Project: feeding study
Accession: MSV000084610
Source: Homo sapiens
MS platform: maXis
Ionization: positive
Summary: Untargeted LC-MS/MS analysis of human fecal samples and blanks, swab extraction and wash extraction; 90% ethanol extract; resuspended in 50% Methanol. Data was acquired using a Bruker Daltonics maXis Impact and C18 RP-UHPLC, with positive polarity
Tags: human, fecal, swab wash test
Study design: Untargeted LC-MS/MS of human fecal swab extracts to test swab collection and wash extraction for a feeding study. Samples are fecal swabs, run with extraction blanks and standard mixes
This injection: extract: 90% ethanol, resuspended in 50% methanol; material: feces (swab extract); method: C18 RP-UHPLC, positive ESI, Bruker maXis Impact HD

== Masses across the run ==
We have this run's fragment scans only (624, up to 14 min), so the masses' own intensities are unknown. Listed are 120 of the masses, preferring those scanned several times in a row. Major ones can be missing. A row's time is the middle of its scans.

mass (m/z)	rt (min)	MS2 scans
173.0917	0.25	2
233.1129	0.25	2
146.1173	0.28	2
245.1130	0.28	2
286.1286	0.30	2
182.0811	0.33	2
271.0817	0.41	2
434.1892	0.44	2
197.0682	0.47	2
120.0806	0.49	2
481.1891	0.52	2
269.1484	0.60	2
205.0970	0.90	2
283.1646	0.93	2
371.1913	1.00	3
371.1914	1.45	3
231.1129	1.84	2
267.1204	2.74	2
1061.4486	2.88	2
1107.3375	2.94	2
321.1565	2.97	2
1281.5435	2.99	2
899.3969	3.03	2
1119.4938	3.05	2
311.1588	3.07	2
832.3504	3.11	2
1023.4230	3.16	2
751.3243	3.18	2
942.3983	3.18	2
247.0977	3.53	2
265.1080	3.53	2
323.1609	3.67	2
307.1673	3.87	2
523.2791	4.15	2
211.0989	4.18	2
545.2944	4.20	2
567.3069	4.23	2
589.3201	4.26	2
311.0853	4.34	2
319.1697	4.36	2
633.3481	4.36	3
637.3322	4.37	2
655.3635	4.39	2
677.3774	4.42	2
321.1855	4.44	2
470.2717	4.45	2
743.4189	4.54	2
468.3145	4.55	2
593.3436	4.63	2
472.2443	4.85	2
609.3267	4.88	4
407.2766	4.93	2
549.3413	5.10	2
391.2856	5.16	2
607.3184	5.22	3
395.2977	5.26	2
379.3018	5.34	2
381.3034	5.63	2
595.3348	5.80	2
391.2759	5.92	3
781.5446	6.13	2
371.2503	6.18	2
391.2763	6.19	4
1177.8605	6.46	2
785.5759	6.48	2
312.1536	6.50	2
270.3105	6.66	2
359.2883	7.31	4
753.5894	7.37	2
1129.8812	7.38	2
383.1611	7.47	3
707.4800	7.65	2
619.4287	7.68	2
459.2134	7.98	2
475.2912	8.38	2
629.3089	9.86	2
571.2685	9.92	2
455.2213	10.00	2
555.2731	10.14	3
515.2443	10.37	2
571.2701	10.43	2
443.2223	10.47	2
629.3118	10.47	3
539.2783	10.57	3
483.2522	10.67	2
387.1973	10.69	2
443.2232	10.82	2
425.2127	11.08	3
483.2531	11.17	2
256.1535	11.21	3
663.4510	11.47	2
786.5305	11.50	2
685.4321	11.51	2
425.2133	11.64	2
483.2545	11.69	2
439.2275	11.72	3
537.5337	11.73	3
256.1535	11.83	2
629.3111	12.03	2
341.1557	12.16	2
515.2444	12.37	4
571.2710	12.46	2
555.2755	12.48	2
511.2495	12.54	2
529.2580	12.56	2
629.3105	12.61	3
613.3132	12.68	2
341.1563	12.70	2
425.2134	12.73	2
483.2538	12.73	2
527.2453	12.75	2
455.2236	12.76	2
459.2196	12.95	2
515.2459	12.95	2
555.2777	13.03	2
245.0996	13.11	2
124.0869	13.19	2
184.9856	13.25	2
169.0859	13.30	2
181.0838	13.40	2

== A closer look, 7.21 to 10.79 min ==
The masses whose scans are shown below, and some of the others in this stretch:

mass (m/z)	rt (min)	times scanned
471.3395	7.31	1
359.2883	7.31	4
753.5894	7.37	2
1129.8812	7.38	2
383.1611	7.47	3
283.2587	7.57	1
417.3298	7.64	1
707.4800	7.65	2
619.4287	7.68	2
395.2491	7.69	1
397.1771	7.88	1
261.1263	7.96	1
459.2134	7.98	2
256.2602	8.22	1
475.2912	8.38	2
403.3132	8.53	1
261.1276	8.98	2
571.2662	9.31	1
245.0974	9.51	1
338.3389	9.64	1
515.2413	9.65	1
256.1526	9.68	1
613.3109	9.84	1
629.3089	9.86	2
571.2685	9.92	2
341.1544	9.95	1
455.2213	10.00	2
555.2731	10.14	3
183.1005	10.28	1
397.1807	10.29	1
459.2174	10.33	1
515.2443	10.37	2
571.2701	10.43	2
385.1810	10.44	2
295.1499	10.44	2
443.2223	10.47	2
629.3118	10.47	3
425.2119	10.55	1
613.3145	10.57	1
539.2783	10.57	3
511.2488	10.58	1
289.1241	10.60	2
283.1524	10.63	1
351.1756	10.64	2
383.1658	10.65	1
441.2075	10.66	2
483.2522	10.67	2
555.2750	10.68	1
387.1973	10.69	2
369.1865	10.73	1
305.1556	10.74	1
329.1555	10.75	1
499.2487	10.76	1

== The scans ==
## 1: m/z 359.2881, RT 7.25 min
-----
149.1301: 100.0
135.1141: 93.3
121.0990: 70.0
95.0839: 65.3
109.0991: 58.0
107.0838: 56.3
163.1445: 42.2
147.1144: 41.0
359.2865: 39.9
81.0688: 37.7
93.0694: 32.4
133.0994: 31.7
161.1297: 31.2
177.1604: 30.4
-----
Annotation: No confident formula. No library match.

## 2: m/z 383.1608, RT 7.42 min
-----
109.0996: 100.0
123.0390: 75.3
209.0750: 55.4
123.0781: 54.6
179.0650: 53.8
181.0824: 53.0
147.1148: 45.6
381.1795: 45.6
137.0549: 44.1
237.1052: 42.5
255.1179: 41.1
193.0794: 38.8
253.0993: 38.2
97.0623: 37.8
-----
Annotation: Losses from the precursor: C6H10O4 to 237.1052. No confident formula. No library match.

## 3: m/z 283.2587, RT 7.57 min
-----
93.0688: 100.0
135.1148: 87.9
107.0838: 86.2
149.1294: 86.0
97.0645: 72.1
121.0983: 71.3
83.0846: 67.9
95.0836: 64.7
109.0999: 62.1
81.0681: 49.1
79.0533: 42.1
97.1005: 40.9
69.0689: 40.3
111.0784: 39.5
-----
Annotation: Fragments with one fitting formula: 83.0846 C6H11+, 69.0689 C5H9+. No confident formula. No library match.

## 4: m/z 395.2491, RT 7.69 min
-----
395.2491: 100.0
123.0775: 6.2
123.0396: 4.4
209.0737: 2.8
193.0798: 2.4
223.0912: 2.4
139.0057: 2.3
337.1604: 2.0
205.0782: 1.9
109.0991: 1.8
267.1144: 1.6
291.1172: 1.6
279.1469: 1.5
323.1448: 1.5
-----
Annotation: No confident formula. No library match.

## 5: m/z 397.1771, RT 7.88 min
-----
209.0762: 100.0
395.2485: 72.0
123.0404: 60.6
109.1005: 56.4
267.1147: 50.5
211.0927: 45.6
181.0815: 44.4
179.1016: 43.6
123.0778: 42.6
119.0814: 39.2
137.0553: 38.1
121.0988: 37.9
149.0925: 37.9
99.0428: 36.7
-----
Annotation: No confident formula. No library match.

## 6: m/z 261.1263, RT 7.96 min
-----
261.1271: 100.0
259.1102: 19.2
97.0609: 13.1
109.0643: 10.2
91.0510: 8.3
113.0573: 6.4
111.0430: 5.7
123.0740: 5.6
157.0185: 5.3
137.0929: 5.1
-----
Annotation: Best ion formula, uncertain: C19H17O+. A better scan would help confirm this.

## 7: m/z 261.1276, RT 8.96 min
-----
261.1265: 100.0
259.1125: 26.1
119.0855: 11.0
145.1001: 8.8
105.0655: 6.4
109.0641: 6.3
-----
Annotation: Level 4: C19H17O+.

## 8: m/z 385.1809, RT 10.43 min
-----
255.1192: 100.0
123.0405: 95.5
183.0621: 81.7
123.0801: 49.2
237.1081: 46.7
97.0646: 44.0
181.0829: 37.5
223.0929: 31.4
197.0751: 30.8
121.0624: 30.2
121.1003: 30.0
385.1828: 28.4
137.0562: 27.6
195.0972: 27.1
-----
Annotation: No confident formula. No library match.

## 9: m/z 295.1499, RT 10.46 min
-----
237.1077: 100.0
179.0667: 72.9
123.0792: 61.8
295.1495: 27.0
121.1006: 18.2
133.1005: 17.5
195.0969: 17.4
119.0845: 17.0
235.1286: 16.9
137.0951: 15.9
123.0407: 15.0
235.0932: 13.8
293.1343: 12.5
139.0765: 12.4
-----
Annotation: Losses from the precursor: C2H4O2 to 235.1286. Best ion formula, uncertain: C14H24NaO5+. A better scan would help confirm this. Estimated probability 0.53.

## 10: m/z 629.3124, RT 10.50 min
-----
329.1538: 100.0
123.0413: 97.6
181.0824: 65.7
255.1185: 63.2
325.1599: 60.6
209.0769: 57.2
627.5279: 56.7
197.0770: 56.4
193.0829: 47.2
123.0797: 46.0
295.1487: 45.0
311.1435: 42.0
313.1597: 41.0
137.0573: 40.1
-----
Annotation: Candidate ion formulas, none certain: C29H50NaO13+, score 0.08. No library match.

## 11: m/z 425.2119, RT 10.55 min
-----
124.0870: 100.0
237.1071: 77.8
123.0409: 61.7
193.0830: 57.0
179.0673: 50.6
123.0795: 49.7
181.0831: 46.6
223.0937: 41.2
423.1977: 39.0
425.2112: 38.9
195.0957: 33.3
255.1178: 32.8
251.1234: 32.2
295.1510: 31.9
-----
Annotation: Likely formula C20H34O8 ([M+Na]+, ion C20H34NaO8+). A better scan would help confirm this. Estimated probability 0.73.

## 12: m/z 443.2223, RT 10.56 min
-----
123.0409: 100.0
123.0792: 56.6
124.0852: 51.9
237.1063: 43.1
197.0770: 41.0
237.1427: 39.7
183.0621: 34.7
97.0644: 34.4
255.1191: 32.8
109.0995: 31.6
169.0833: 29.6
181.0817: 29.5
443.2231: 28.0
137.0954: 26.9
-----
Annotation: Best ion formula, uncertain: C20H36NaO9+. A better scan would help confirm this. Estimated probability 0.71.

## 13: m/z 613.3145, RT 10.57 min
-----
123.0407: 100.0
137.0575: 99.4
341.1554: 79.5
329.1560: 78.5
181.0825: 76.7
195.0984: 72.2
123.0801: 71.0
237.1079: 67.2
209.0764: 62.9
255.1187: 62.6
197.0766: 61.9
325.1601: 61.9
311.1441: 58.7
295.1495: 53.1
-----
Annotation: Candidate ion formulas, none certain: C36H46NaO7+, score 0.08. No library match.

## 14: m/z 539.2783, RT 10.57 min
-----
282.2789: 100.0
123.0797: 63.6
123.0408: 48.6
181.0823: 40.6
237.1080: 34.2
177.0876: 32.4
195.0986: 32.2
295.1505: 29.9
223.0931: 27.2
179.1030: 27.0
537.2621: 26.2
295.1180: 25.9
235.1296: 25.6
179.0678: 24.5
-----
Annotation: Candidate ion formulas, none certain: C27H43N2O7S+, score 0.16. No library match.

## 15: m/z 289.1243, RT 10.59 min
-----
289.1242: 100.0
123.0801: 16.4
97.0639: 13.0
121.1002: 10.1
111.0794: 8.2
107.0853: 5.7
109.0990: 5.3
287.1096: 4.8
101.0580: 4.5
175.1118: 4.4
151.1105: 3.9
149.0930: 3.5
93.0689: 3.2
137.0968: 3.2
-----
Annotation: No confident formula. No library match.

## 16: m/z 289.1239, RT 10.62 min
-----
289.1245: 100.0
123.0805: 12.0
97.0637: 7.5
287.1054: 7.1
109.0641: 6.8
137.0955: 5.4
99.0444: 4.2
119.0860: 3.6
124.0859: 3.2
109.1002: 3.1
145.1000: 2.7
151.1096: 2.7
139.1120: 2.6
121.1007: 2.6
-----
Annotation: Fragments with one fitting formula: 119.0860 C9H11+. No confident formula. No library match.

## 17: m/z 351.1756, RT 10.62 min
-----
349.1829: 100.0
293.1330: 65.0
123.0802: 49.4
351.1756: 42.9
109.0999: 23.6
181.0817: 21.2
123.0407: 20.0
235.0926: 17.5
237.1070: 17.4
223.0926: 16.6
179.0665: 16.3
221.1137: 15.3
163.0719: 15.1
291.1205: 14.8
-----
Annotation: Best ion formula, uncertain: C17H28NaO6+. A better scan would help confirm this. Estimated probability 0.73.

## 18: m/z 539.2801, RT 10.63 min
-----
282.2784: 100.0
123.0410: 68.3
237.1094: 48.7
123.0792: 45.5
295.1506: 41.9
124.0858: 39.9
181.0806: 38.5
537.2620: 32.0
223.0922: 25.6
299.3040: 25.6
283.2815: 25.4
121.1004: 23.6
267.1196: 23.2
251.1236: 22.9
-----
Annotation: No confident formula. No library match.

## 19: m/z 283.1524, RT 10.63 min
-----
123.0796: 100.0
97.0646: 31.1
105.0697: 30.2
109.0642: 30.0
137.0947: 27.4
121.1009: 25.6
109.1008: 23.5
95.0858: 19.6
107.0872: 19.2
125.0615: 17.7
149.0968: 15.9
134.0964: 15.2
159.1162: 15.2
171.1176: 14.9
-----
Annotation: Losses from the precursor: C6H10O4 to 137.0947, C6H10O5 to 121.1009. Peaks explained: 137.0947 C9H13O+, 109.0642 C7H9O+, 105.0697 C8H9+, 97.0646 C6H9O+. [M+H]+ of C15H22O5, probably artemisinin, CC1CCC2C(C)C(=O)OC3OC4(C)CCC1C32OO4. Estimated probability 0.72.
Structure candidates for C15H22O5 [M+H]+, most likely first: artemisinin, CC1CCC2C(C)C(=O)OC3OC4(C)CCC1C32OO4, p=0.72; CC1CCC2CC(=O)OC3(C)OC4(C)CCC1C23OO4, p=0.05; CC1CCC23OOC(C)(O2)C2OC3(C1)C(C)C(=O)C2C, p=0.04; CC1COC2OC3(C)CCC4C(C)C(=O)CC1C24OO3, p=0.03; other, p=0.16

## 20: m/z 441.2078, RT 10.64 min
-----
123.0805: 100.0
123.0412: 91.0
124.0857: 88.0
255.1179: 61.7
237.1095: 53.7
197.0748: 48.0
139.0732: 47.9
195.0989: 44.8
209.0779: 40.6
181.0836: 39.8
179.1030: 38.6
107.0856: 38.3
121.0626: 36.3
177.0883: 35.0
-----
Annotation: Best ion formula, uncertain: C20H34NaO9+. A better scan would help confirm this. Estimated probability 0.58.

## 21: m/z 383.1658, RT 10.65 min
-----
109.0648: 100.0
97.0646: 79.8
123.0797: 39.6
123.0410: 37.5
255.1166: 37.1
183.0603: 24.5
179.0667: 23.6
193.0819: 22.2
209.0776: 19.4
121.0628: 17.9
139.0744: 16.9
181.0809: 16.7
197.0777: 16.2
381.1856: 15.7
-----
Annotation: Best ion formula, uncertain: C19H27O8+. This spectrum alone may not be enough to confirm it. Estimated probability 0.53.

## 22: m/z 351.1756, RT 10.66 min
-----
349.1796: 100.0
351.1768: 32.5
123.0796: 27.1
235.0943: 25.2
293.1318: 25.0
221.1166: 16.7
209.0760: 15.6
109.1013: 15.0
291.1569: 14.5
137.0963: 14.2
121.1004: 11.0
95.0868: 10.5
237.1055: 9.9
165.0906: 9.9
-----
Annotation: Best ion formula, uncertain: C17H28NaO6+. A better scan would help confirm this. Estimated probability 0.72.

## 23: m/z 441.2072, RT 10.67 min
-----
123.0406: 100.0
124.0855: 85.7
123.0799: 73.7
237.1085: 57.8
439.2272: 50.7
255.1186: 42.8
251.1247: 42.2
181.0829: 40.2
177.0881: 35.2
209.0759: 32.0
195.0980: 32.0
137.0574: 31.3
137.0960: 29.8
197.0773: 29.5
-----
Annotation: No confident formula. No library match.

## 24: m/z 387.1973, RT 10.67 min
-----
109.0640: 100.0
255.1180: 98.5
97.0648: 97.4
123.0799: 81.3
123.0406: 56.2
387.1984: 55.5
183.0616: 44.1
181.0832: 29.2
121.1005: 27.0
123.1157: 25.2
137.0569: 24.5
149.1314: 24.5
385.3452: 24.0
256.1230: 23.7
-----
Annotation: Best ion formula, uncertain: C17H32NaO8+. Another ion of the same compound would help confirm this. Estimated probability 0.56.

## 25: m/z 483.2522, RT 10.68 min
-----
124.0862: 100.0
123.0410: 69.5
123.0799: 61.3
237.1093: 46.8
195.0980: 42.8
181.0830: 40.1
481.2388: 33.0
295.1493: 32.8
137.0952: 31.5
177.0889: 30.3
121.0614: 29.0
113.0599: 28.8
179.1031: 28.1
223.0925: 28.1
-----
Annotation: No confident formula. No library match.

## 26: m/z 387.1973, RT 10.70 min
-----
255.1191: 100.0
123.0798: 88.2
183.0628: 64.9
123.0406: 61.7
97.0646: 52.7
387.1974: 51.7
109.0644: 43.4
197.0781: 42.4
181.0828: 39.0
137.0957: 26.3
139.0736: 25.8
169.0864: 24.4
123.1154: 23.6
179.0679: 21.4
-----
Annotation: Best ion formula, uncertain: C17H32NaO8+. Another ion of the same compound would help confirm this. Estimated probability 0.51.

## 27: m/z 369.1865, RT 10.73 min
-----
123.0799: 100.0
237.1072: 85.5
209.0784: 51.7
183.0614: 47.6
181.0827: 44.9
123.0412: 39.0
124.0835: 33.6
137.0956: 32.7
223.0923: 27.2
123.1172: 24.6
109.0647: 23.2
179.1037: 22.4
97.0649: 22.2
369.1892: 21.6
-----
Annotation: Likely formula C17H30O7 ([M+Na]+, ion C17H30NaO7+). A better scan would help confirm this. Estimated probability 0.73.

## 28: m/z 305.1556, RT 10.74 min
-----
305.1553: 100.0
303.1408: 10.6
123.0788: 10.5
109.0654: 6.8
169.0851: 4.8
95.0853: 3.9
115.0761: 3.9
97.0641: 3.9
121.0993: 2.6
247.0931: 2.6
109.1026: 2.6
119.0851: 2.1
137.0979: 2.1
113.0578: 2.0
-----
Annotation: Fragments with one fitting formula: 109.1026 C8H13+. No confident formula. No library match.

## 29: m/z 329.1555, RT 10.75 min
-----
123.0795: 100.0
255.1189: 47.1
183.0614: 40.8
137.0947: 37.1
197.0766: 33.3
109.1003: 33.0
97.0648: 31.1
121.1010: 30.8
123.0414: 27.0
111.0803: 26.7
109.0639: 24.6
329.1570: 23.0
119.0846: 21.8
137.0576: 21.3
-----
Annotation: Candidate ion formulas, none certain: C14H26NaO7+, score 0.10. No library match.

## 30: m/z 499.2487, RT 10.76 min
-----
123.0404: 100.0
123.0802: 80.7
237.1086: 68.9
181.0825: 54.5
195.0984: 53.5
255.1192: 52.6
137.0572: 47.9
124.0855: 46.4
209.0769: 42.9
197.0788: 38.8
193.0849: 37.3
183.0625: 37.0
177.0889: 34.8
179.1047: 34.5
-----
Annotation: Fragment formulas: 255.1192 C11H20NaO5+, 237.1086 C11H18NaO4+, 195.0984 C9H16NaO3+, 181.0825 C8H14NaO3+. Best ion formula, uncertain: C23H40NaO10+. Estimated probability 0.56.

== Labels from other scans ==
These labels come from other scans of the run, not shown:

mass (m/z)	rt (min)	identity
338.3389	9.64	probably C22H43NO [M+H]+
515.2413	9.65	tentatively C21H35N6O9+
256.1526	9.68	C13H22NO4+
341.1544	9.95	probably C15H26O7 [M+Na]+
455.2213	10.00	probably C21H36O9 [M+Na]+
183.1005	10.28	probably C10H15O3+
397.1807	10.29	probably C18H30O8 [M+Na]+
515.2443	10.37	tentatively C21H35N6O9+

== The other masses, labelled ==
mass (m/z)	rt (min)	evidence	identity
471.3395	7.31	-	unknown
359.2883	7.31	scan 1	unknown
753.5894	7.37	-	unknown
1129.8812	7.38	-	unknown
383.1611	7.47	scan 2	unknown
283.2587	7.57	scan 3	unknown
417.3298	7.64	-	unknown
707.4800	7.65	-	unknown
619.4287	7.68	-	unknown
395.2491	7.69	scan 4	unknown
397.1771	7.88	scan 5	unknown
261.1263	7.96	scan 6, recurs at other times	tentatively C19H17O+ (perhaps background, or a peak's tail)
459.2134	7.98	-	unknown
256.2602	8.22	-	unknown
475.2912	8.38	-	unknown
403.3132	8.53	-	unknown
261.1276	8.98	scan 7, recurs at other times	C19H17O+ (perhaps background, or a peak's tail)
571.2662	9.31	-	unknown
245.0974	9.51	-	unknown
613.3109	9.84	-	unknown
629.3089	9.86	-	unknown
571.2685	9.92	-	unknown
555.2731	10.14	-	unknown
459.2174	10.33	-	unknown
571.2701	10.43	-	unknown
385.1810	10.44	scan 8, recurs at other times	unknown (perhaps background, or a peak's tail)
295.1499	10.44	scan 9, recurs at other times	tentatively C14H24NaO5+ (perhaps background, or a peak's tail)
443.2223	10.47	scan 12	tentatively C20H36NaO9+
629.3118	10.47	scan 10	unknown
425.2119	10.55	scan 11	probably C20H34O8 [M+Na]+
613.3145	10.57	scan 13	unknown
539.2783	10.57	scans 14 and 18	unknown
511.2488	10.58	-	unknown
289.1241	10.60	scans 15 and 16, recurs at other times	unknown (perhaps background, or a peak's tail)
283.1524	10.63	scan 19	likely artemisinin, C15H22O5 [M+H]+
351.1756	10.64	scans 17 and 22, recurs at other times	tentatively C17H28NaO6+ (perhaps background, or a peak's tail)
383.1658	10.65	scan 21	tentatively C19H27O8+
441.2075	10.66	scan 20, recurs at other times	tentatively C20H34NaO9+ (perhaps background, or a peak's tail)
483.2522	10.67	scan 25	unknown
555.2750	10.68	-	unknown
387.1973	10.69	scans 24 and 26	tentatively C17H32NaO8+
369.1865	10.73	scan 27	probably C17H30O7 [M+Na]+
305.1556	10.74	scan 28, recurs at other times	unknown (perhaps background, or a peak's tail)
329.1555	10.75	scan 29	unknown
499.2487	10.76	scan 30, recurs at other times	tentatively C23H40NaO10+ (perhaps background, or a peak's tail)